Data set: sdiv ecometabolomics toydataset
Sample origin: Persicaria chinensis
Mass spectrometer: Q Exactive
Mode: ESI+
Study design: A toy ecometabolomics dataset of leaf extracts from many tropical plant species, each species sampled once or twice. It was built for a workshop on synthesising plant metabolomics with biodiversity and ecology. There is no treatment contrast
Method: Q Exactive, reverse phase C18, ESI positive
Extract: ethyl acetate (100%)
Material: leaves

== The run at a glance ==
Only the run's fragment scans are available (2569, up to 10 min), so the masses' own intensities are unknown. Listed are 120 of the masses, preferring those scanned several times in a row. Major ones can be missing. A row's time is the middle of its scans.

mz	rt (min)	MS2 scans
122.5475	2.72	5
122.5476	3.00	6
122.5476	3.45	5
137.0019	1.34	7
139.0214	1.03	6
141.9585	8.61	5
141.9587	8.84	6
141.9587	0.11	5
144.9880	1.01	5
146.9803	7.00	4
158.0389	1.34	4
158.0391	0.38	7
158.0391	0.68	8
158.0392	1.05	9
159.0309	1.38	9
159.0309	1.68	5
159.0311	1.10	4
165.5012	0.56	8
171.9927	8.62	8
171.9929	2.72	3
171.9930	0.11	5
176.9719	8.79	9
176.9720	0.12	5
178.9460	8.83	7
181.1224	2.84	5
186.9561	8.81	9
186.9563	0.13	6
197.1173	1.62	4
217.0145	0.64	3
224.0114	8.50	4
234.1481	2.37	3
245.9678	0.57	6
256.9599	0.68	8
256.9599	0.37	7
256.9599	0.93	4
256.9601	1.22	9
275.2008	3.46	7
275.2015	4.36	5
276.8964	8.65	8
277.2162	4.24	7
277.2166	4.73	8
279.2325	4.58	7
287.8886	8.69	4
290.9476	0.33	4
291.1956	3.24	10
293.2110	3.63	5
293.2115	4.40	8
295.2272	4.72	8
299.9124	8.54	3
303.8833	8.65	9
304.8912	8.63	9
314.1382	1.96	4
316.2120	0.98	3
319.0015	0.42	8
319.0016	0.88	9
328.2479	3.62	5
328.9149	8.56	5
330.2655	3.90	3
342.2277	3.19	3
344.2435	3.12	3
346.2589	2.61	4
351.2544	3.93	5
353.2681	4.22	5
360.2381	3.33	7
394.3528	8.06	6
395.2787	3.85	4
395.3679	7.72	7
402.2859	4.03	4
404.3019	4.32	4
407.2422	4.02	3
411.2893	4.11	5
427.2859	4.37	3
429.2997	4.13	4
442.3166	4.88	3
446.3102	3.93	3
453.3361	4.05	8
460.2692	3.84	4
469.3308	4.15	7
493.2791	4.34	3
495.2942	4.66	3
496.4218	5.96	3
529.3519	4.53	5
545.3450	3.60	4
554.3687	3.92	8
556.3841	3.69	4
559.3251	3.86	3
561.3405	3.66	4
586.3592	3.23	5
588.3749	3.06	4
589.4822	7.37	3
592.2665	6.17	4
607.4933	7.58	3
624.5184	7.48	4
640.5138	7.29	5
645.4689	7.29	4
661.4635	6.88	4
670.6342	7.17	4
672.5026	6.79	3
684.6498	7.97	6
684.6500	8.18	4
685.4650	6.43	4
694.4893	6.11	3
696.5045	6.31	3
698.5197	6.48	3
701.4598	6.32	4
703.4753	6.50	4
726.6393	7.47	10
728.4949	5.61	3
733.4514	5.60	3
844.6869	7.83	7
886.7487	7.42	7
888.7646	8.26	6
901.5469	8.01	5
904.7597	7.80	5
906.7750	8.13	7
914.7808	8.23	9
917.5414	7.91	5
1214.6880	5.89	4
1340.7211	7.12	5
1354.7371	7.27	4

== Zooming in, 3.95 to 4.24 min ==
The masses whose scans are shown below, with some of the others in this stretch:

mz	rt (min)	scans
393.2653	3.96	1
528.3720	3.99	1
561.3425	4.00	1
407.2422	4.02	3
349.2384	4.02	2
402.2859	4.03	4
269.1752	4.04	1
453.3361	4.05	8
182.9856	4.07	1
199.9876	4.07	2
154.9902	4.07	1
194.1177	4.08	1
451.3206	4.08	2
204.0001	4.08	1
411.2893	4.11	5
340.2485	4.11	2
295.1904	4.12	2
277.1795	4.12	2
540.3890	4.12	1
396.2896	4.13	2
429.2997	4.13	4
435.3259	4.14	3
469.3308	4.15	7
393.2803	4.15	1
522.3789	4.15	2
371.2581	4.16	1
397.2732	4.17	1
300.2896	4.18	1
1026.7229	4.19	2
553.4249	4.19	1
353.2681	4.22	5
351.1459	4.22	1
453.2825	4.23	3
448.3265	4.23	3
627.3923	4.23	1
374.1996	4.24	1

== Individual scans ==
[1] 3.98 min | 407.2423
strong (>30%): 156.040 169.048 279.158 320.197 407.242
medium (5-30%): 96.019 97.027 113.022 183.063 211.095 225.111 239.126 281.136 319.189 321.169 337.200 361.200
Likely formula C21H36O6 ([M+Na]+, ion C21H36NaO6+). This ion alone may not settle the call.
Peaks: 407.242 C21H36NaO6+ (precursor) | 361.200 C19H30NaO5+ loss of C2H6O | 281.136 C13H22NaO5+ | 239.126 C11H20NaO4+ | 225.111 C10H18NaO4+ | 211.095 C9H16NaO4+ | 183.063 C7H12NaO4+ | 169.048 C6H10NaO4+ | 113.022 C3H6NaO3+ | 97.027 C3H6NaO2+

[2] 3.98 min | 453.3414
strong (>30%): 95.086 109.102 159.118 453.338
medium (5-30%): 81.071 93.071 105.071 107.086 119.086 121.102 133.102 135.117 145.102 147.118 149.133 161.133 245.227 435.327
Ranked ion formulas (unconfirmed): C23H49O8+ 0.68; C27H49O3S+ 0.13. The first would be C23H48O8 as [M+H]+. Assuming C23H49O8+: fragments: 245.227 C18H29+, 161.133 C12H17+, 159.118 C12H15+, 149.133 C11H17+, 147.118 C11H15+, 145.102 C11H13+, 135.117 C10H15+, 133.102 C10H13+, 121.102 C9H13+, 119.086 C9H11+, 109.102 C8H13+, 107.086 C8H11+, 105.071 C8H9+, 95.086 C7H11+, 93.071 C7H9+, 81.071 C6H9+.

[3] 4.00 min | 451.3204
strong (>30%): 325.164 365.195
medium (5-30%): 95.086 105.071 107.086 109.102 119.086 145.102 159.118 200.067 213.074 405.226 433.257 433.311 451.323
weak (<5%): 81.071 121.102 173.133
The ion is C30H43O3+. This scan alone may not settle the call. Much of the strong signal is not assigned to this ion.

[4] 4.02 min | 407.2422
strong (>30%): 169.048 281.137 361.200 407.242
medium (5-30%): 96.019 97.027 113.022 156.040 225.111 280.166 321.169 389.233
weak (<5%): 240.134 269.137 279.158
Likely formula C21H36O6 ([M+Na]+, ion C21H36NaO6+). This ion alone may not settle the call.
Peaks: 407.242 C21H36NaO6+ (precursor) | 389.233 C21H34NaO5+ loss of H2O | 361.200 C19H30NaO5+ loss of C2H6O | 281.137 C13H22NaO5+ | 279.158 C14H24NaO4+ | 269.137 C12H22NaO5+ | 169.048 C6H10NaO4+ | 113.022 C3H6NaO3+ | 97.027 C3H6NaO2+

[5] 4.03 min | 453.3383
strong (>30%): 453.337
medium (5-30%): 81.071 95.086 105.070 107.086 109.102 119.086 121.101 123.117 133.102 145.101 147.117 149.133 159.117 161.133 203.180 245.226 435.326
The ion is C30H45O3+. This scan alone may not settle the call.
Peaks: 453.337 C30H45O3+ (precursor) | 435.326 C30H43O2+ loss of H2O | 245.226 C18H29+ | 203.180 C15H23+ | 161.133 C12H17+ | 159.117 C12H15+ | 149.133 C11H17+ | 147.117 C11H15+ | 145.101 C11H13+ | 133.102 C10H13+ | 123.117 C9H15+ | 121.101 C9H13+ | 119.086 C9H11+ | 109.102 C8H13+ | 107.086 C8H11+ | 105.070 C8H9+ | 95.086 C7H11+ | 81.071 C6H9+

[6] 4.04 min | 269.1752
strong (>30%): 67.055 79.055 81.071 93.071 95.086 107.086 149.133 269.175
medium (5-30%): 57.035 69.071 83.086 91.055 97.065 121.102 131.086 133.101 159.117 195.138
The ion is C15H25O4+.
Peaks: 269.175 C15H25O4+ (precursor) | 195.138 C12H19O2+ loss of C3H6O2 | 159.117 C12H15+ | 149.133 C11H17+ | 133.101 C10H13+ | 131.086 C10H11+ | 121.102 C9H13+ | 107.086 C8H11+ | 97.065 C6H9O+ | 95.086 C7H11+ | 93.071 C7H9+ | 91.055 C7H7+ | 83.086 C6H11+ | 81.071 C6H9+ | 79.055 C6H7+ | 69.071 C5H9+ | 67.055 C5H7+ | 57.035 C3H5O+

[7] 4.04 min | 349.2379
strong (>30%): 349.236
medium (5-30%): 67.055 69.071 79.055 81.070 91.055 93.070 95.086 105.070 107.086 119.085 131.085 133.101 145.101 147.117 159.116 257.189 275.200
The ion is C21H33O4+.
Peaks: 349.236 C21H33O4+ (precursor) | 275.200 C18H27O2+ loss of C3H6O2 | 257.189 C18H25O+ loss of C3H8O3 | 159.116 C12H15+ | 147.117 C11H15+ | 145.101 C11H13+ | 133.101 C10H13+ | 131.085 C10H11+ | 119.085 C9H11+ | 107.086 C8H11+ | 105.070 C8H9+ | 95.086 C7H11+ | 93.070 C7H9+ | 91.055 C7H7+ | 81.070 C6H9+ | 79.055 C6H7+ | 69.071 C5H9+ | 67.055 C5H7+

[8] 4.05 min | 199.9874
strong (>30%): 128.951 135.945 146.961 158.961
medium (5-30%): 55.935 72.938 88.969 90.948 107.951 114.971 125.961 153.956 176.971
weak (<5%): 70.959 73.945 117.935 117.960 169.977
Reads as inorganic or metal-containing ion.

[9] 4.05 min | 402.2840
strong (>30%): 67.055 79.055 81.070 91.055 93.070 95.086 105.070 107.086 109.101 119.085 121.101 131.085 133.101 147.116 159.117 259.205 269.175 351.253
Comes out with scan 1, and together they fit one molecule, C21H36O6, as [M+Na]+ there and [M+NH4]+ here. So this ion is probably C21H40NO6+.
Peaks: 269.175 C15H25O4+ | 259.205 C18H27O+ | 159.117 C12H15+ | 147.116 C11H15+ | 133.101 C10H13+ | 131.085 C10H11+ | 121.101 C9H13+ | 119.085 C9H11+ | 109.101 C8H13+ | 107.086 C8H11+ | 105.070 C8H9+ | 95.086 C7H11+ | 93.070 C7H9+ | 91.055 C7H7+ | 81.070 C6H9+ | 79.055 C6H7+ | 67.055 C5H7+

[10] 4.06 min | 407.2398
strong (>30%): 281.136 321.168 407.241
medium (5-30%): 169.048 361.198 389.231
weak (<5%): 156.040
Tentative composition C21H36NaO6+.
Peaks: 407.241 C21H36NaO6+ (precursor) | 389.231 C21H34NaO5+ loss of H2O | 361.198 C19H30NaO5+ loss of C2H6O | 321.168 C16H26NaO5+ loss of C5H10O | 281.136 C13H22NaO5+ | 169.048 C6H10NaO4+

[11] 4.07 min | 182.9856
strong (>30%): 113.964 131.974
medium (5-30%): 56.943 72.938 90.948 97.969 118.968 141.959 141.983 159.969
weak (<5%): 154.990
Reads as inorganic or metal-containing ion.

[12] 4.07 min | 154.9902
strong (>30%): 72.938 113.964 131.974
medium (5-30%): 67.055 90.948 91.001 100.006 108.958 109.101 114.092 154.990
Reads as inorganic or metal-containing ion.

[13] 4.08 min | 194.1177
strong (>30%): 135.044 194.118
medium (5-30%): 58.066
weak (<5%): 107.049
Likely formula C11H16NO2 ([M]+, ion C11H16NO2+).
Peaks: 194.118 C11H16NO2+ (precursor) | 135.044 C8H7O2+ loss of C3H9N | 107.049 C7H7O+ loss of C4H9NO | 58.066 C3H8N+
Candidates for C11H16NO2 [M]+, with the chance of each: (4-carboxyphenyl)methyl-trimethylazanium, C[N+](C)(C)Cc1ccc(C(=O)O)cc1 (0.57) | (3-carboxyphenyl)methyl-trimethylazanium, C[N+](C)(C)Cc1cccc(C(=O)O)c1 (0.06) | other (0.37)

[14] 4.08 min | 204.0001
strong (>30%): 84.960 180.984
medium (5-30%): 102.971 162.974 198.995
Reads as inorganic or metal-containing ion.

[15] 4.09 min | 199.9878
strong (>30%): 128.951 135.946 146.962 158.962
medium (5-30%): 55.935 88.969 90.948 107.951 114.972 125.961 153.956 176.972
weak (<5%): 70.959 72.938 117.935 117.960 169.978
Reads as inorganic or metal-containing ion.

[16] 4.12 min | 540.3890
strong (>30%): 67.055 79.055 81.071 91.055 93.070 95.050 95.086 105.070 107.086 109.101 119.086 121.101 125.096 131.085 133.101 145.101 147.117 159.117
Likely formula C30H50O7 ([M+NH4]+, ion C30H54NO7+).
Peaks: 159.117 C12H15+ | 147.117 C11H15+ | 145.101 C11H13+ | 133.101 C10H13+ | 131.085 C10H11+ | 125.096 C8H13O+ | 121.101 C9H13+ | 119.086 C9H11+ | 109.101 C8H13+ | 107.086 C8H11+ | 105.070 C8H9+ | 95.086 C7H11+ | 95.050 C6H7O+ | 93.070 C7H9+ | 91.055 C7H7+ | 81.071 C6H9+ | 79.055 C6H7+ | 67.055 C5H7+

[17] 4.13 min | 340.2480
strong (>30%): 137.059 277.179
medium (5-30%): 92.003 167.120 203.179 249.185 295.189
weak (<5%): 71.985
Tentative composition C19H34NO4+.
Peaks: 295.189 C17H27O4+ loss of C2H7N | 277.179 C17H25O3+ | 249.185 C16H25O2+ loss of C3H9NO2 | 203.179 C15H23+ | 137.059 C8H9O2+

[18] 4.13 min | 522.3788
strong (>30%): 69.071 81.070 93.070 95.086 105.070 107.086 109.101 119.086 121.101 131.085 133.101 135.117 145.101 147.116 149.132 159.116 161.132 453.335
Likely formula C30H48O6 ([M+NH4]+, ion C30H52NO6+).
Peaks: 161.132 C12H17+ | 159.116 C12H15+ | 149.132 C11H17+ | 147.116 C11H15+ | 145.101 C11H13+ | 135.117 C10H15+ | 133.101 C10H13+ | 131.085 C10H11+ | 121.101 C9H13+ | 119.086 C9H11+ | 109.101 C8H13+ | 107.086 C8H11+ | 105.070 C8H9+ | 95.086 C7H11+ | 93.070 C7H9+ | 81.070 C6H9+ | 69.071 C5H9+

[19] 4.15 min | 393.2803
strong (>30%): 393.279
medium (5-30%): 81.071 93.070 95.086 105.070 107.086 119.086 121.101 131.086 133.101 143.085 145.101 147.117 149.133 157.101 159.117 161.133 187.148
Likely formula C27H36O2 ([M+H]+, ion C27H37O2+). Likely class: Prenol lipids.
Peaks: 393.279 C27H37O2+ (precursor) | 187.148 C14H19+ | 161.133 C12H17+ | 159.117 C12H15+ | 157.101 C12H13+ | 149.133 C11H17+ | 147.117 C11H15+ | 145.101 C11H13+ | 143.085 C11H11+ | 133.101 C10H13+ | 131.086 C10H11+ | 121.101 C9H13+ | 119.086 C9H11+ | 107.086 C8H11+ | 105.070 C8H9+ | 95.086 C7H11+ | 93.070 C7H9+ | 81.071 C6H9+
Candidates for C27H36O2 [M+H]+, with the chance of each: 3-hydroxy-10'-apo-alpha-carotenal, CC(C=CC=O)=CC=CC=C(C)C=CC=C(C)C=CC1C(C)=CC(O)CC1(C)C (0.37) | other (0.63)

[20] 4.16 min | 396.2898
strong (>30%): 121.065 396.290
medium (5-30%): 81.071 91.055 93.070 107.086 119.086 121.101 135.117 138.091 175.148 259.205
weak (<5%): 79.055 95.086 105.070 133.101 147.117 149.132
Likely formula C26H37NO2 ([M+H]+, ion C26H38NO2+). Likely class: Phenols.
Peaks: 396.290 C26H38NO2+ (precursor) | 259.205 C18H27O+ | 175.148 C13H19+ | 138.091 C8H12NO+ | 135.117 C10H15+ | 133.101 C10H13+ | 121.101 C9H13+ | 121.065 C8H9O+ | 119.086 C9H11+ | 107.086 C8H11+ | 93.070 C7H9+ | 91.055 C7H7+ | 81.071 C6H9+ | 79.055 C6H7+

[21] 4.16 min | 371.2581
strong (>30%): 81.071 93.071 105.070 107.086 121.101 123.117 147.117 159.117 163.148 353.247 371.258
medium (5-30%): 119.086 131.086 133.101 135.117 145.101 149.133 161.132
The ion is C24H35O3+.
Peaks: 371.258 C24H35O3+ (precursor) | 353.247 C24H33O2+ loss of H2O | 163.148 C12H19+ | 161.132 C12H17+ | 159.117 C12H15+ | 149.133 C11H17+ | 147.117 C11H15+ | 145.101 C11H13+ | 135.117 C10H15+ | 133.101 C10H13+ | 131.086 C10H11+ | 123.117 C9H15+ | 121.101 C9H13+ | 119.086 C9H11+ | 107.086 C8H11+ | 105.070 C8H9+ | 93.071 C7H9+ | 81.071 C6H9+

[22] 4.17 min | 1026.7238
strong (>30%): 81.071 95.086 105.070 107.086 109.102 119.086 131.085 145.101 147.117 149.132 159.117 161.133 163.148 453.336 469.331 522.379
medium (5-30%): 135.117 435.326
Elutes with scan 18, and the two masses fit one molecule, C30H48O6, as [M+NH4]+ there and [2M+NH4]+ here. Going by this scan only: Low-mass fragments fit 163.148 C12H19+, 161.133 C12H17+, 159.117 C12H15+, 149.132 C11H17+, 147.117 C11H15+, 145.101 C11H13+, 135.117 C10H15+, 131.085 C10H11+, 119.086 C9H11+, 109.102 C8H13+, 107.086 C8H11+, 105.070 C8H9+, 95.086 C7H11+, 81.071 C6H9+.

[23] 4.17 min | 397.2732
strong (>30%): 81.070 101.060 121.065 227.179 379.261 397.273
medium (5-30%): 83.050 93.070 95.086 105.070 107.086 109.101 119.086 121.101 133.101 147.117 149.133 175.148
Tentative composition C26H37O3+.
Peaks: 397.273 C26H37O3+ (precursor) | 227.179 C17H23+ | 175.148 C13H19+ | 149.133 C11H17+ | 147.117 C11H15+ | 133.101 C10H13+ | 121.101 C9H13+ | 121.065 C8H9O+ | 119.086 C9H11+ | 109.101 C8H13+ | 107.086 C8H11+ | 105.070 C8H9+ | 101.060 C5H9O2+ | 95.086 C7H11+ | 93.070 C7H9+ | 83.050 C5H7O+ | 81.070 C6H9+

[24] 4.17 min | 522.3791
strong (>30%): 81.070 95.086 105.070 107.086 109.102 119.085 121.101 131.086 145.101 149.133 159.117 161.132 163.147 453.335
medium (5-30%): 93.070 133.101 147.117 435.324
Likely formula C30H48O6 ([M+NH4]+, ion C30H52NO6+).
Peaks: 161.132 C12H17+ | 159.117 C12H15+ | 149.133 C11H17+ | 147.117 C11H15+ | 145.101 C11H13+ | 133.101 C10H13+ | 131.086 C10H11+ | 121.101 C9H13+ | 119.085 C9H11+ | 109.102 C8H13+ | 107.086 C8H11+ | 105.070 C8H9+ | 95.086 C7H11+ | 93.070 C7H9+ | 81.070 C6H9+

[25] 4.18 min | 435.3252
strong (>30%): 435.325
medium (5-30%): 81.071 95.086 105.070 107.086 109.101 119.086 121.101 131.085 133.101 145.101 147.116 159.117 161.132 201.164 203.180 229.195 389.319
The ion is C30H43O2+.
Peaks: 435.325 C30H43O2+ (precursor) | 389.319 C29H41+ loss of CH2O2 | 229.195 C17H25+ | 203.180 C15H23+ | 201.164 C15H21+ | 161.132 C12H17+ | 159.117 C12H15+ | 147.116 C11H15+ | 145.101 C11H13+ | 133.101 C10H13+ | 131.085 C10H11+ | 121.101 C9H13+ | 119.086 C9H11+ | 109.101 C8H13+ | 107.086 C8H11+ | 105.070 C8H9+ | 95.086 C7H11+ | 81.071 C6H9+

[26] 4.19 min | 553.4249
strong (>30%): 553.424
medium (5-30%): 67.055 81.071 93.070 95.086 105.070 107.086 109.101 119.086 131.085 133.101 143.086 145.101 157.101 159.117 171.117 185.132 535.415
Level 3: related to the [M+H]+ ion of Panaxatriol, CC1(C)CCCC(C)(C2CCC3(C)C2C(O)CC2C4(C)CCC(O)C(C)(C)C4C(O)CC23C)O1, with +C6H4 (+76.0313 Da). So [M+H]+ of C36H56O4. Treat the relationship as a lead only.
Peaks: 553.424 C36H57O4+ (precursor) | 185.132 C14H17+ | 171.117 C13H15+ | 159.117 C12H15+ | 157.101 C12H13+ | 145.101 C11H13+ | 143.086 C11H11+ | 133.101 C10H13+ | 131.085 C10H11+ | 119.086 C9H11+ | 109.101 C8H13+ | 107.086 C8H11+ | 105.070 C8H9+ | 95.086 C7H11+ | 93.070 C7H9+ | 81.071 C6H9+ | 67.055 C5H7+

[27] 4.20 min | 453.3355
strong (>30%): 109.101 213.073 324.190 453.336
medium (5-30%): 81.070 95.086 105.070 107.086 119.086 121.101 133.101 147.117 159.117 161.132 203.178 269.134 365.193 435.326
The ion is C30H45O3+.
Peaks: 453.336 C30H45O3+ (precursor) | 435.326 C30H43O2+ loss of H2O | 161.132 C12H17+ | 159.117 C12H15+ | 147.117 C11H15+ | 133.101 C10H13+ | 121.101 C9H13+ | 119.086 C9H11+ | 109.101 C8H13+ | 107.086 C8H11+ | 105.070 C8H9+ | 95.086 C7H11+ | 81.070 C6H9+

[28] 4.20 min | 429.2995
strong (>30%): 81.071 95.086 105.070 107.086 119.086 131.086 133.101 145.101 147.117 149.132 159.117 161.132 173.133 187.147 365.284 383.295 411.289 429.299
The ion is C27H41O4+.
Peaks: 429.299 C27H41O4+ (precursor) | 411.289 C27H39O3+ loss of H2O | 383.295 C26H39O2+ loss of CH2O2 | 365.284 C26H37O+ loss of CH2O2 + H2O | 173.133 C13H17+ | 161.132 C12H17+ | 159.117 C12H15+ | 149.132 C11H17+ | 147.117 C11H15+ | 145.101 C11H13+ | 133.101 C10H13+ | 131.086 C10H11+ | 119.086 C9H11+ | 107.086 C8H11+ | 105.070 C8H9+ | 95.086 C7H11+ | 81.071 C6H9+

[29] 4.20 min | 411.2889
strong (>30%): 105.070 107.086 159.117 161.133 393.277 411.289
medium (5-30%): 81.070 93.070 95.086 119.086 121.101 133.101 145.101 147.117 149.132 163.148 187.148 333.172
Tentative composition C27H39O3+.
Peaks: 411.289 C27H39O3+ (precursor) | 187.148 C14H19+ | 163.148 C12H19+ | 161.133 C12H17+ | 159.117 C12H15+ | 149.132 C11H17+ | 147.117 C11H15+ | 145.101 C11H13+ | 133.101 C10H13+ | 121.101 C9H13+ | 119.086 C9H11+ | 107.086 C8H11+ | 105.070 C8H9+ | 95.086 C7H11+ | 93.070 C7H9+ | 81.070 C6H9+

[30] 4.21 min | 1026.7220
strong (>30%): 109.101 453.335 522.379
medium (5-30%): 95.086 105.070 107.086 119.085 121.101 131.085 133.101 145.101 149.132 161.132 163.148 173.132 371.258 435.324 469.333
Appears at about the same time as scan 18, and together they fit one molecule, C30H48O6, as [M+NH4]+ there and [2M+NH4]+ here. From this scan alone: Low-mass fragments fit 161.132 C12H17+, 149.132 C11H17+, 145.101 C11H13+, 133.101 C10H13+, 131.085 C10H11+, 121.101 C9H13+, 119.085 C9H11+, 109.101 C8H13+, 107.086 C8H11+, 105.070 C8H9+, 95.086 C7H11+.

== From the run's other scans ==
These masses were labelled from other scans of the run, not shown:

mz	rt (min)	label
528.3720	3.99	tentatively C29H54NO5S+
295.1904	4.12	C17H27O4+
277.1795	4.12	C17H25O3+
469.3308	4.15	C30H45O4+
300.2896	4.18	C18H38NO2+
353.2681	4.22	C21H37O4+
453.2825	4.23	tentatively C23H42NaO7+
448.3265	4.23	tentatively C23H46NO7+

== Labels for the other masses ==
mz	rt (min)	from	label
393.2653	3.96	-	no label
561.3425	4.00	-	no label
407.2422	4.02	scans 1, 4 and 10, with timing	probably [M+Na]+ of the molecule that gives 402.2859 (C21H36O6)
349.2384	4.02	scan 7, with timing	probably [M+H-2H2O]+ of the molecule that gives 402.2859 (C21H36O6)
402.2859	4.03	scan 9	probably C21H36O6 [M+NH4]+
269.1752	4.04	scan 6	C15H25O4+
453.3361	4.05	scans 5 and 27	probably C30H45O3+
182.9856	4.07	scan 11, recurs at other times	probably an inorganic or metal-containing ion (perhaps background, or a peak's tail)
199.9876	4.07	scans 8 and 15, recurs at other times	probably an inorganic or metal-containing ion (perhaps background, or a peak's tail)
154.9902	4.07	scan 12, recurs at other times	probably an inorganic or metal-containing ion (perhaps background, or a peak's tail)
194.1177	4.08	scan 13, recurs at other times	probably C11H16NO2 [M]+ (perhaps background, or a peak's tail)
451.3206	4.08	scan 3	probably C30H43O3+ (the spectrum may be mixed)
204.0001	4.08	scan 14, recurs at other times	probably an inorganic or metal-containing ion (perhaps background, or a peak's tail)
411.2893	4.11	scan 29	tentatively C27H39O3+
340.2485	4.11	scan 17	tentatively C19H34NO4+
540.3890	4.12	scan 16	probably C30H50O7 [M+NH4]+
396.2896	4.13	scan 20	probably C26H37NO2 [M+H]+
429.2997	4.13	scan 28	C27H41O4+
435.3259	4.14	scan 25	C30H43O2+
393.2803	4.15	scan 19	probably C27H36O2 [M+H]+
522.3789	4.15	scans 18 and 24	probably C30H48O6 [M+NH4]+
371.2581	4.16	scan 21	C24H35O3+
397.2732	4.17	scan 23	tentatively C26H37O3+
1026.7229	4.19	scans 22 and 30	no label
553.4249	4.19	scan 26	probably C36H56O4 [M+H]+
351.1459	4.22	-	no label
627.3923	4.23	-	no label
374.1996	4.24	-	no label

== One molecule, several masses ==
- At 4.03 min, 3 masses probably come from one molecule, C21H36O6: 402.2859 [M+NH4]+, 407.2422 [M+Na]+ and 349.2384 [M+H-2H2O]+.